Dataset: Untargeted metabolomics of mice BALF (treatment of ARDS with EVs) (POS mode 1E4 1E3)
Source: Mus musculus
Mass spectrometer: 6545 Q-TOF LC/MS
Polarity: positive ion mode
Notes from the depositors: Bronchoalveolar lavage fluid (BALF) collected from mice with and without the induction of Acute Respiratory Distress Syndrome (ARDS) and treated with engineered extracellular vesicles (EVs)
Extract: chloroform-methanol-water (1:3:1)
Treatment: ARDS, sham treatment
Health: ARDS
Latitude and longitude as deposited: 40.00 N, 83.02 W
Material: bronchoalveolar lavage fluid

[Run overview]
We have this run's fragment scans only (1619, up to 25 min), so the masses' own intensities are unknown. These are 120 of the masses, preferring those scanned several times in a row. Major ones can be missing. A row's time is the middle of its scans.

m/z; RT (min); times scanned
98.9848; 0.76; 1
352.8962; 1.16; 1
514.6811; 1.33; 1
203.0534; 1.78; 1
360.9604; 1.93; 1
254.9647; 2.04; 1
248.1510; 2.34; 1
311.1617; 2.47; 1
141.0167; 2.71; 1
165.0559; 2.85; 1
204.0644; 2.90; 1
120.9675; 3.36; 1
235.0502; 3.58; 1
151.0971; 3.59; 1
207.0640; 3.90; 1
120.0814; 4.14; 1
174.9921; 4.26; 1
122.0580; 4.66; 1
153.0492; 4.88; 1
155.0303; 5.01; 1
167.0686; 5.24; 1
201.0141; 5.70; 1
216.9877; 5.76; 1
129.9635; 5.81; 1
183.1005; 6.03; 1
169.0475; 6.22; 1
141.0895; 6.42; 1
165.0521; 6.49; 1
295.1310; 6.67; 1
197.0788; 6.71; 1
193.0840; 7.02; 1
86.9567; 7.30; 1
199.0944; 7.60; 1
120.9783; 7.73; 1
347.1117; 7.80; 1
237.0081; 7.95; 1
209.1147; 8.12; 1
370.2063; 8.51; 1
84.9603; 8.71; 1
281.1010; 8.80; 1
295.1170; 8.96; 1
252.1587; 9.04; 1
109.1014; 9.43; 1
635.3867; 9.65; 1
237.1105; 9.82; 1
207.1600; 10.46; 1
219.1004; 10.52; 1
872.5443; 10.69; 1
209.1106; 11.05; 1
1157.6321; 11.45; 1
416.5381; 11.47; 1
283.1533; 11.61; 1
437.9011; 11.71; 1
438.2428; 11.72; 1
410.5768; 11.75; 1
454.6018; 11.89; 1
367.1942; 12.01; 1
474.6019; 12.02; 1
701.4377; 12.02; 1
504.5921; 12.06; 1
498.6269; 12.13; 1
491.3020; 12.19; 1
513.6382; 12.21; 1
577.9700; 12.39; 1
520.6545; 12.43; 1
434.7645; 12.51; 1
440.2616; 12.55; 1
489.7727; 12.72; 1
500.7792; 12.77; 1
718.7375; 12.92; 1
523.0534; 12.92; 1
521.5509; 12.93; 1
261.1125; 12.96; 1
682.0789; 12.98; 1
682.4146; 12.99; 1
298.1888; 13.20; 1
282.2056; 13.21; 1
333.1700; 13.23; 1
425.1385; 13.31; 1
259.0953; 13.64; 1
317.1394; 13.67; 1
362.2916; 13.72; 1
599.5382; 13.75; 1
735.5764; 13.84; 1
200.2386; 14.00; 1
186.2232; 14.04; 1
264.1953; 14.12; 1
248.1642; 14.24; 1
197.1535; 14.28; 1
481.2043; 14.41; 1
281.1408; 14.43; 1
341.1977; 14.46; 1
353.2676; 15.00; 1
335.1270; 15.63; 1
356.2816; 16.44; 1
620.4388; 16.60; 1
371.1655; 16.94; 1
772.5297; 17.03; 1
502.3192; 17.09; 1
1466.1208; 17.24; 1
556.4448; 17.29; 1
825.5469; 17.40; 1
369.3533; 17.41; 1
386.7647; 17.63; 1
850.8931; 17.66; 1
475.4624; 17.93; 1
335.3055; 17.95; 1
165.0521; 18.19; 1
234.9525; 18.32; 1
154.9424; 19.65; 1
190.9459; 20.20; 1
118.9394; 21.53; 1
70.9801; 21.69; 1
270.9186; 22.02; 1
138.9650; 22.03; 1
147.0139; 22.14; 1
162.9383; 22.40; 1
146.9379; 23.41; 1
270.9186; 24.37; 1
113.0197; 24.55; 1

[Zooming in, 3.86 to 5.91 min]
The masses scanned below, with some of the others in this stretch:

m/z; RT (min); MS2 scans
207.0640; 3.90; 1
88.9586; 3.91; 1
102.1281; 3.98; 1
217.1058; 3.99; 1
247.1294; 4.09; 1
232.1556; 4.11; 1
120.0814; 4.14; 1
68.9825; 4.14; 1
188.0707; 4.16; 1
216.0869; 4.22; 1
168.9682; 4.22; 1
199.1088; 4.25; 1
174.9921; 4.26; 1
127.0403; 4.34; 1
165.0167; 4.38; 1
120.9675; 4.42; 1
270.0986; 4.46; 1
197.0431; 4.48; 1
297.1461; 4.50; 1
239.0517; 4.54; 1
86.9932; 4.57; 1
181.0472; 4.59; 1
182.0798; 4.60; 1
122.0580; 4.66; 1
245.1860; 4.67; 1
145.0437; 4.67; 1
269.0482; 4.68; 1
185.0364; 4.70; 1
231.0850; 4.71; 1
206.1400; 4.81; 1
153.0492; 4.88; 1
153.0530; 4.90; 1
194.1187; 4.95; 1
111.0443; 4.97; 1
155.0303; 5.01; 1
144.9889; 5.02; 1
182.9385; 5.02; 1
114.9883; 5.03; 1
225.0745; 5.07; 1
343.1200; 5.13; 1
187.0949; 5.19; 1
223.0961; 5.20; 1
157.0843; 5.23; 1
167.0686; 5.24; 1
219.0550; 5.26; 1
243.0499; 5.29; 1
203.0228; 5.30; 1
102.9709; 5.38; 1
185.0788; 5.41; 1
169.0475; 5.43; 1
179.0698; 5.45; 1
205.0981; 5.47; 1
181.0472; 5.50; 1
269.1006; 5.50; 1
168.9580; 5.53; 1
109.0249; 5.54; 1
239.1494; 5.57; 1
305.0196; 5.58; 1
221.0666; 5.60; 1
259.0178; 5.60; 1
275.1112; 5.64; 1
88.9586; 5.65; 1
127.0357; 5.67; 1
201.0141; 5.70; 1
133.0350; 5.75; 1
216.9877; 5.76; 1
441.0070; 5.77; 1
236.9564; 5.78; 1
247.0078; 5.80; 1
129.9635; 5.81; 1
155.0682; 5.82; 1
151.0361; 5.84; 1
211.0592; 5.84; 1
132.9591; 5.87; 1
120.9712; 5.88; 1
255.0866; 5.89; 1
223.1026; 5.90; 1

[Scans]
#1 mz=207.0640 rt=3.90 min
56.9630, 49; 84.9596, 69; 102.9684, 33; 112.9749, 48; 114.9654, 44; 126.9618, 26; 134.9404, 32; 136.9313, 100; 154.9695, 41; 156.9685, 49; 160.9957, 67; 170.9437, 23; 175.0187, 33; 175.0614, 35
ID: Tentative composition C9H12NaO4+. This spectrum alone may not be enough to confirm it. Some main peaks are unassigned, so the spectrum may be mixed.

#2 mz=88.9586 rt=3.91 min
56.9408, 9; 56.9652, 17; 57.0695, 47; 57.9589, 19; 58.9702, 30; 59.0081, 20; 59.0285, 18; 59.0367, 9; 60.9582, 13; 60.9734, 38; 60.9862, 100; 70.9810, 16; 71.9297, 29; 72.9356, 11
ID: Likely inorganic or metal-containing ion.

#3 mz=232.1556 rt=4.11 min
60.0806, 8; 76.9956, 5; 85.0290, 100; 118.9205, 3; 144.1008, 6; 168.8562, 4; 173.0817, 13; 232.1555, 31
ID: CAR 4:0, C11H21NO4, [M+H]+; acylcarnitine by its class-specific fragments.
Fragment ions:
- 232.1555: precursor
- 173.0817: C8H13O4+ loss of C3H9N
- 85.0290: C4H5O2+
- 60.0806: C3H10N+

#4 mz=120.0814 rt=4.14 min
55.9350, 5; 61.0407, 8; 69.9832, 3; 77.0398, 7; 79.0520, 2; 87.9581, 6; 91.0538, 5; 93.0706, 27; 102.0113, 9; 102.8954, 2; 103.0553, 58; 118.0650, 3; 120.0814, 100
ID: The ion is C8H10N+.
Fragment ions:
- 120.0814: precursor
- 103.0553: C8H7+ loss of NH3
- 93.0706: C7H9+ loss of HCN
- 91.0538: C7H7+ loss of CH3N
- 77.0398: C6H5+ loss of C2H5N

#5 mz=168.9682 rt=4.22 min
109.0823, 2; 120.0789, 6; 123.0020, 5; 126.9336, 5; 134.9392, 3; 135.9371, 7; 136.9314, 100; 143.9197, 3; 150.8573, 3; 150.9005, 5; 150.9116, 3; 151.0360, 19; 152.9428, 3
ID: Likely inorganic or metal-containing ion.

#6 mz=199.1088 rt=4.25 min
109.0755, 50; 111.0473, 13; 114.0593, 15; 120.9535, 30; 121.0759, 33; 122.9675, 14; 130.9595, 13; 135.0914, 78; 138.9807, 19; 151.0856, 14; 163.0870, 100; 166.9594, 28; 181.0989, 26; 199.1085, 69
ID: The ion is C9H15N2O3+.
Fragment ions:
- 199.1085: precursor
- 163.0870: C9H11N2O+ loss of 2 H2O
- 135.0914: C8H11N2+ loss of CH2O2 + H2O
- 121.0759: C7H9N2+ loss of C2H6O3
- 109.0755: C6H9N2+ loss of C3H6O3

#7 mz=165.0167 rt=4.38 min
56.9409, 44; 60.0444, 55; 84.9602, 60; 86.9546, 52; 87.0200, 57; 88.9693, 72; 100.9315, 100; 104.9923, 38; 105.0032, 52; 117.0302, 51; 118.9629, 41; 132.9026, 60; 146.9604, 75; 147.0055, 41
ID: Mass differences fit H2O to 147.0055.

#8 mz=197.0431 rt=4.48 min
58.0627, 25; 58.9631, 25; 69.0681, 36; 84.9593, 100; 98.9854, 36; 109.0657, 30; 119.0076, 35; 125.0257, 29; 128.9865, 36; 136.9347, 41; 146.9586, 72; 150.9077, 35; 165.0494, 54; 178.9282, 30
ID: Likely inorganic or metal-containing ion.

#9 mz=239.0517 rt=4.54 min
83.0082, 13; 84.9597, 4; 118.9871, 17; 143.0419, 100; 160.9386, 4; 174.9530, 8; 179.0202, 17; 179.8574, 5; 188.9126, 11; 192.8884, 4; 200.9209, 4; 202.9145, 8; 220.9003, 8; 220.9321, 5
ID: Likely inorganic or metal-containing ion.

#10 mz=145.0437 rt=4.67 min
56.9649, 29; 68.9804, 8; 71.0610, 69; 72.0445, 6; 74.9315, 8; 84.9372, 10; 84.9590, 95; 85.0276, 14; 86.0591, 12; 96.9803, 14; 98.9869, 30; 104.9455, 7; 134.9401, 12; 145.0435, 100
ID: Not annotated.

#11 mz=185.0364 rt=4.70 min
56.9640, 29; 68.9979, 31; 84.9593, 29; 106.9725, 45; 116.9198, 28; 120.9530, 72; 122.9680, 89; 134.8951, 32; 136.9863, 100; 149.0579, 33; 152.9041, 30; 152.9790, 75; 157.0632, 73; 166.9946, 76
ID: Likely inorganic or metal-containing ion.

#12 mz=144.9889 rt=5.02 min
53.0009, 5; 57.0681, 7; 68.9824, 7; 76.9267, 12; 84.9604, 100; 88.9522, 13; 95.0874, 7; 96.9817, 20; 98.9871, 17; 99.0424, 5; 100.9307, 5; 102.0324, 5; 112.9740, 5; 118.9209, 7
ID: Likely inorganic or metal-containing ion.

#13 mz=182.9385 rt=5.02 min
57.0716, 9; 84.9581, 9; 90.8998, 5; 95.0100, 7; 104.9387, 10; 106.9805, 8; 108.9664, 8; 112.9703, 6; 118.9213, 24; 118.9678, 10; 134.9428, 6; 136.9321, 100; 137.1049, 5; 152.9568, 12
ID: Likely inorganic or metal-containing ion.

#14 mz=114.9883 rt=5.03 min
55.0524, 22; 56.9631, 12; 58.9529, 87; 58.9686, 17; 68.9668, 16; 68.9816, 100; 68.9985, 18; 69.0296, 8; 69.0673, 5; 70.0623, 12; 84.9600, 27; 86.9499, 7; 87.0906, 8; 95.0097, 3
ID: Likely inorganic or metal-containing ion.

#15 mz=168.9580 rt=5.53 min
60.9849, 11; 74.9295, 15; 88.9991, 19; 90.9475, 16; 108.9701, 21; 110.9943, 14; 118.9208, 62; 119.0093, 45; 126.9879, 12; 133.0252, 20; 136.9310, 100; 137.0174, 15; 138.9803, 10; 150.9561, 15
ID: Likely inorganic or metal-containing ion.

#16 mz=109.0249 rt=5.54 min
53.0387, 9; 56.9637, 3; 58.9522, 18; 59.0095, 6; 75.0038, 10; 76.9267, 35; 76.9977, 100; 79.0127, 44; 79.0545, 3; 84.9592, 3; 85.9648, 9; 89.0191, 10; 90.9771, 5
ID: Mass differences fit CH4O to 76.9977.

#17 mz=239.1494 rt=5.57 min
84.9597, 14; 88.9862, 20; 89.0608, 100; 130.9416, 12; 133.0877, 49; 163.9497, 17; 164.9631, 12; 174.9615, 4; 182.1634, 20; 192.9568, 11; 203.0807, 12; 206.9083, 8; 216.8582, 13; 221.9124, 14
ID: The ion is C10H23O6+. A better scan would help confirm this. Some main peaks are unassigned, so the spectrum may be mixed.

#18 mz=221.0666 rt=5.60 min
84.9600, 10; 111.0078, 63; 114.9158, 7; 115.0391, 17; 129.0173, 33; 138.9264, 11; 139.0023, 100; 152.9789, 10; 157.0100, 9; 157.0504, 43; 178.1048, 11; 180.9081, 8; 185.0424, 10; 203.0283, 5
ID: Ion C8H13O7+, likely [M+H]+ of C8H12O7; structure open. A better scan would help confirm this.
Fragment ions:
- 157.0504: C7H9O4+ loss of CH2O2 + H2O
- 115.0391: C5H7O3+
- 111.0078: C5H3O3+

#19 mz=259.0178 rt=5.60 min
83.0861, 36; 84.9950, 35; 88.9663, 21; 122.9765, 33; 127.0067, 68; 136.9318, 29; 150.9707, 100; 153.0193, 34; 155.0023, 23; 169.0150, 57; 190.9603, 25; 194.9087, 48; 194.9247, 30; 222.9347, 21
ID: Not annotated.

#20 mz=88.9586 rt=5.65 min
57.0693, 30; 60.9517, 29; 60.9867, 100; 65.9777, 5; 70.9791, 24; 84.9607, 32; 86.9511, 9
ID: Likely inorganic or metal-containing ion.

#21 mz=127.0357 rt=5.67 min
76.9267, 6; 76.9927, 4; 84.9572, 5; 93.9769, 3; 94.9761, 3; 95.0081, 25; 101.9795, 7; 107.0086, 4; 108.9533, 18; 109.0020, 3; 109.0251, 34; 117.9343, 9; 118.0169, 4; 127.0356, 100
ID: Likely magnesium adduct ion: MgC3H7N2O2+. A better scan would help confirm this.

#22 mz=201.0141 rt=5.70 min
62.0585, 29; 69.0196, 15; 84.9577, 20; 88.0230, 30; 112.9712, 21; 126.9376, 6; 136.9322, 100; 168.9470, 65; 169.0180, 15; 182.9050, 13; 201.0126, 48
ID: Likely inorganic or metal-containing ion.

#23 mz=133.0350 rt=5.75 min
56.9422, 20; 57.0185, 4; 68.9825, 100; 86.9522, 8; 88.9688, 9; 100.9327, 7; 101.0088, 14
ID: Likely magnesium adduct ion: MgC3H9O4+.

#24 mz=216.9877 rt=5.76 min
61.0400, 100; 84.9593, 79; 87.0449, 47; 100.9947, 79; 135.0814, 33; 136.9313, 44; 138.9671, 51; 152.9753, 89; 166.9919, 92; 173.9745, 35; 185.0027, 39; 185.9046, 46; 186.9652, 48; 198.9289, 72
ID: Unknown.

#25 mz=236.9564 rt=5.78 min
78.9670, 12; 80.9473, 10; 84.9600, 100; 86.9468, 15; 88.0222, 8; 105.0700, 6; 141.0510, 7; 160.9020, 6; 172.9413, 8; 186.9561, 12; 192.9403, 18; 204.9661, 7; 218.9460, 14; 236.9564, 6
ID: Likely inorganic or metal-containing ion.

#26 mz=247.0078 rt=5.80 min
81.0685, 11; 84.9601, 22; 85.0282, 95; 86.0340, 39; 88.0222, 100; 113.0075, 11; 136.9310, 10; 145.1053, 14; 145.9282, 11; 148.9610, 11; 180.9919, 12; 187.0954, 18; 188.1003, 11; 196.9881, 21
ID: No confident match or formula.

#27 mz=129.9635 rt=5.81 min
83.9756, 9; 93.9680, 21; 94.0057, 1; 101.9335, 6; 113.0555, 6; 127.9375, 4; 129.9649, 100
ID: Likely inorganic or metal-containing ion.

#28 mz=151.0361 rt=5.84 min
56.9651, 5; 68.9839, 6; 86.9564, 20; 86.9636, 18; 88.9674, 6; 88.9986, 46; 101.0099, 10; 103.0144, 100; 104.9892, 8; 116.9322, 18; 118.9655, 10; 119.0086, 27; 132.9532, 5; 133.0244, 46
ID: Mass differences fit H2O to 133.0244, CH4O to 119.0086.

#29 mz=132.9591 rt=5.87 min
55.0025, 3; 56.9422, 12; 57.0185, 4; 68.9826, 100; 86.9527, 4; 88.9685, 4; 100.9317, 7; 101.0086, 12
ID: Likely inorganic or metal-containing ion.

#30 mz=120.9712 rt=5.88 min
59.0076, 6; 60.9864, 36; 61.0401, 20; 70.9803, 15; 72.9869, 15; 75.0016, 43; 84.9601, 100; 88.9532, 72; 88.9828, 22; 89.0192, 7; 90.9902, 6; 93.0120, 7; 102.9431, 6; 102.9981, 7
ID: Likely inorganic or metal-containing ion.

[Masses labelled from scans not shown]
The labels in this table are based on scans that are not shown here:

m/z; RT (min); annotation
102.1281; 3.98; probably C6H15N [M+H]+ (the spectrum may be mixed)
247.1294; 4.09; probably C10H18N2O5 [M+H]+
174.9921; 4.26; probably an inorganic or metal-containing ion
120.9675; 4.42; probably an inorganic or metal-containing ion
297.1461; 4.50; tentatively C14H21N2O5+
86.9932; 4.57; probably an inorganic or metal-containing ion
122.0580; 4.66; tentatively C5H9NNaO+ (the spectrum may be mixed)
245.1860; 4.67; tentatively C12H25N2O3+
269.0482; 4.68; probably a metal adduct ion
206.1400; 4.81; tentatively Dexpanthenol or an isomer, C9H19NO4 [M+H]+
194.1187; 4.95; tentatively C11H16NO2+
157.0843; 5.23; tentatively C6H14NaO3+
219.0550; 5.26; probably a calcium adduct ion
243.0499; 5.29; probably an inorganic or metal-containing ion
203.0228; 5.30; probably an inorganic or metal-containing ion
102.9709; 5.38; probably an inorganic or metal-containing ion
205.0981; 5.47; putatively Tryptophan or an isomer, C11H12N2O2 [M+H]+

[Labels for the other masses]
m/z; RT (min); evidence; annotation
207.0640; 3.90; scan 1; tentatively C9H12NaO4+ (the spectrum may be mixed)
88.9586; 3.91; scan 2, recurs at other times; probably an inorganic or metal-containing ion (perhaps background, or a peak's tail)
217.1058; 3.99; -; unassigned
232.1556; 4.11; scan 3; CAR 4:0, C11H21NO4 [M+H]+
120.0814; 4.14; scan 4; C8H10N+
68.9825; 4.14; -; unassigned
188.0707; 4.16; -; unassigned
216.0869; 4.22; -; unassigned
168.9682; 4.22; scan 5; probably an inorganic or metal-containing ion
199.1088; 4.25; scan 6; C9H15N2O3+
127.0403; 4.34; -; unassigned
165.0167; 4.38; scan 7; unassigned
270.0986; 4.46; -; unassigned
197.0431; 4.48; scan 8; probably an inorganic or metal-containing ion
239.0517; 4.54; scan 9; probably an inorganic or metal-containing ion
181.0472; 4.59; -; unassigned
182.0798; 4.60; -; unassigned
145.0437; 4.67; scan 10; unassigned
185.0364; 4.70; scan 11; probably an inorganic or metal-containing ion
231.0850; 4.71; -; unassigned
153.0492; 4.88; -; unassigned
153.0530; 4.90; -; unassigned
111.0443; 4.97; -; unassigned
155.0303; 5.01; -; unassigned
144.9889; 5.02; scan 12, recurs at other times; probably an inorganic or metal-containing ion (perhaps background, or a peak's tail)
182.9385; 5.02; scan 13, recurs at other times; probably an inorganic or metal-containing ion (perhaps background, or a peak's tail)
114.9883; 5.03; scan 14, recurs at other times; probably an inorganic or metal-containing ion (perhaps background, or a peak's tail)
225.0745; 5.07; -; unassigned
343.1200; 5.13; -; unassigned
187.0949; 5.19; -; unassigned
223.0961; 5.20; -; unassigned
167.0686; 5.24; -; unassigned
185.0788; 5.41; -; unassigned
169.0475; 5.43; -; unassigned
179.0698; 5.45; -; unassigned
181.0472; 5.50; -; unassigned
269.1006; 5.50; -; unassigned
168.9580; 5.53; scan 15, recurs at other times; probably an inorganic or metal-containing ion (perhaps background, or a peak's tail)
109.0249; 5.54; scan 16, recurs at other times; unassigned (perhaps background, or a peak's tail)
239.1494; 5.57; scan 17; probably C10H23O6+ (the spectrum may be mixed)
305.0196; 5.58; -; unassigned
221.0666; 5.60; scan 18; probably C8H12O7 [M+H]+
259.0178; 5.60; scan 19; unassigned
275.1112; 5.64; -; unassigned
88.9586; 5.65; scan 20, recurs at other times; probably an inorganic or metal-containing ion (perhaps background, or a peak's tail)
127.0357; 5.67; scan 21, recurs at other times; probably a magnesium adduct ion (perhaps background, or a peak's tail)
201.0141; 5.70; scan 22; probably an inorganic or metal-containing ion
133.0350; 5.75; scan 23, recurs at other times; probably a magnesium adduct ion (perhaps background, or a peak's tail)
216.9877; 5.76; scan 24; unassigned
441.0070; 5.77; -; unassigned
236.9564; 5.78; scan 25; probably an inorganic or metal-containing ion
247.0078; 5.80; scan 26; unassigned
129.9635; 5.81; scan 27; probably an inorganic or metal-containing ion
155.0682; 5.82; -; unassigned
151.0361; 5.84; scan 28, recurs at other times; unassigned (perhaps background, or a peak's tail)
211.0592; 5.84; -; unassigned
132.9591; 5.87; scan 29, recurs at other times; probably an inorganic or metal-containing ion (perhaps background, or a peak's tail)
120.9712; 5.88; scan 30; probably an inorganic or metal-containing ion
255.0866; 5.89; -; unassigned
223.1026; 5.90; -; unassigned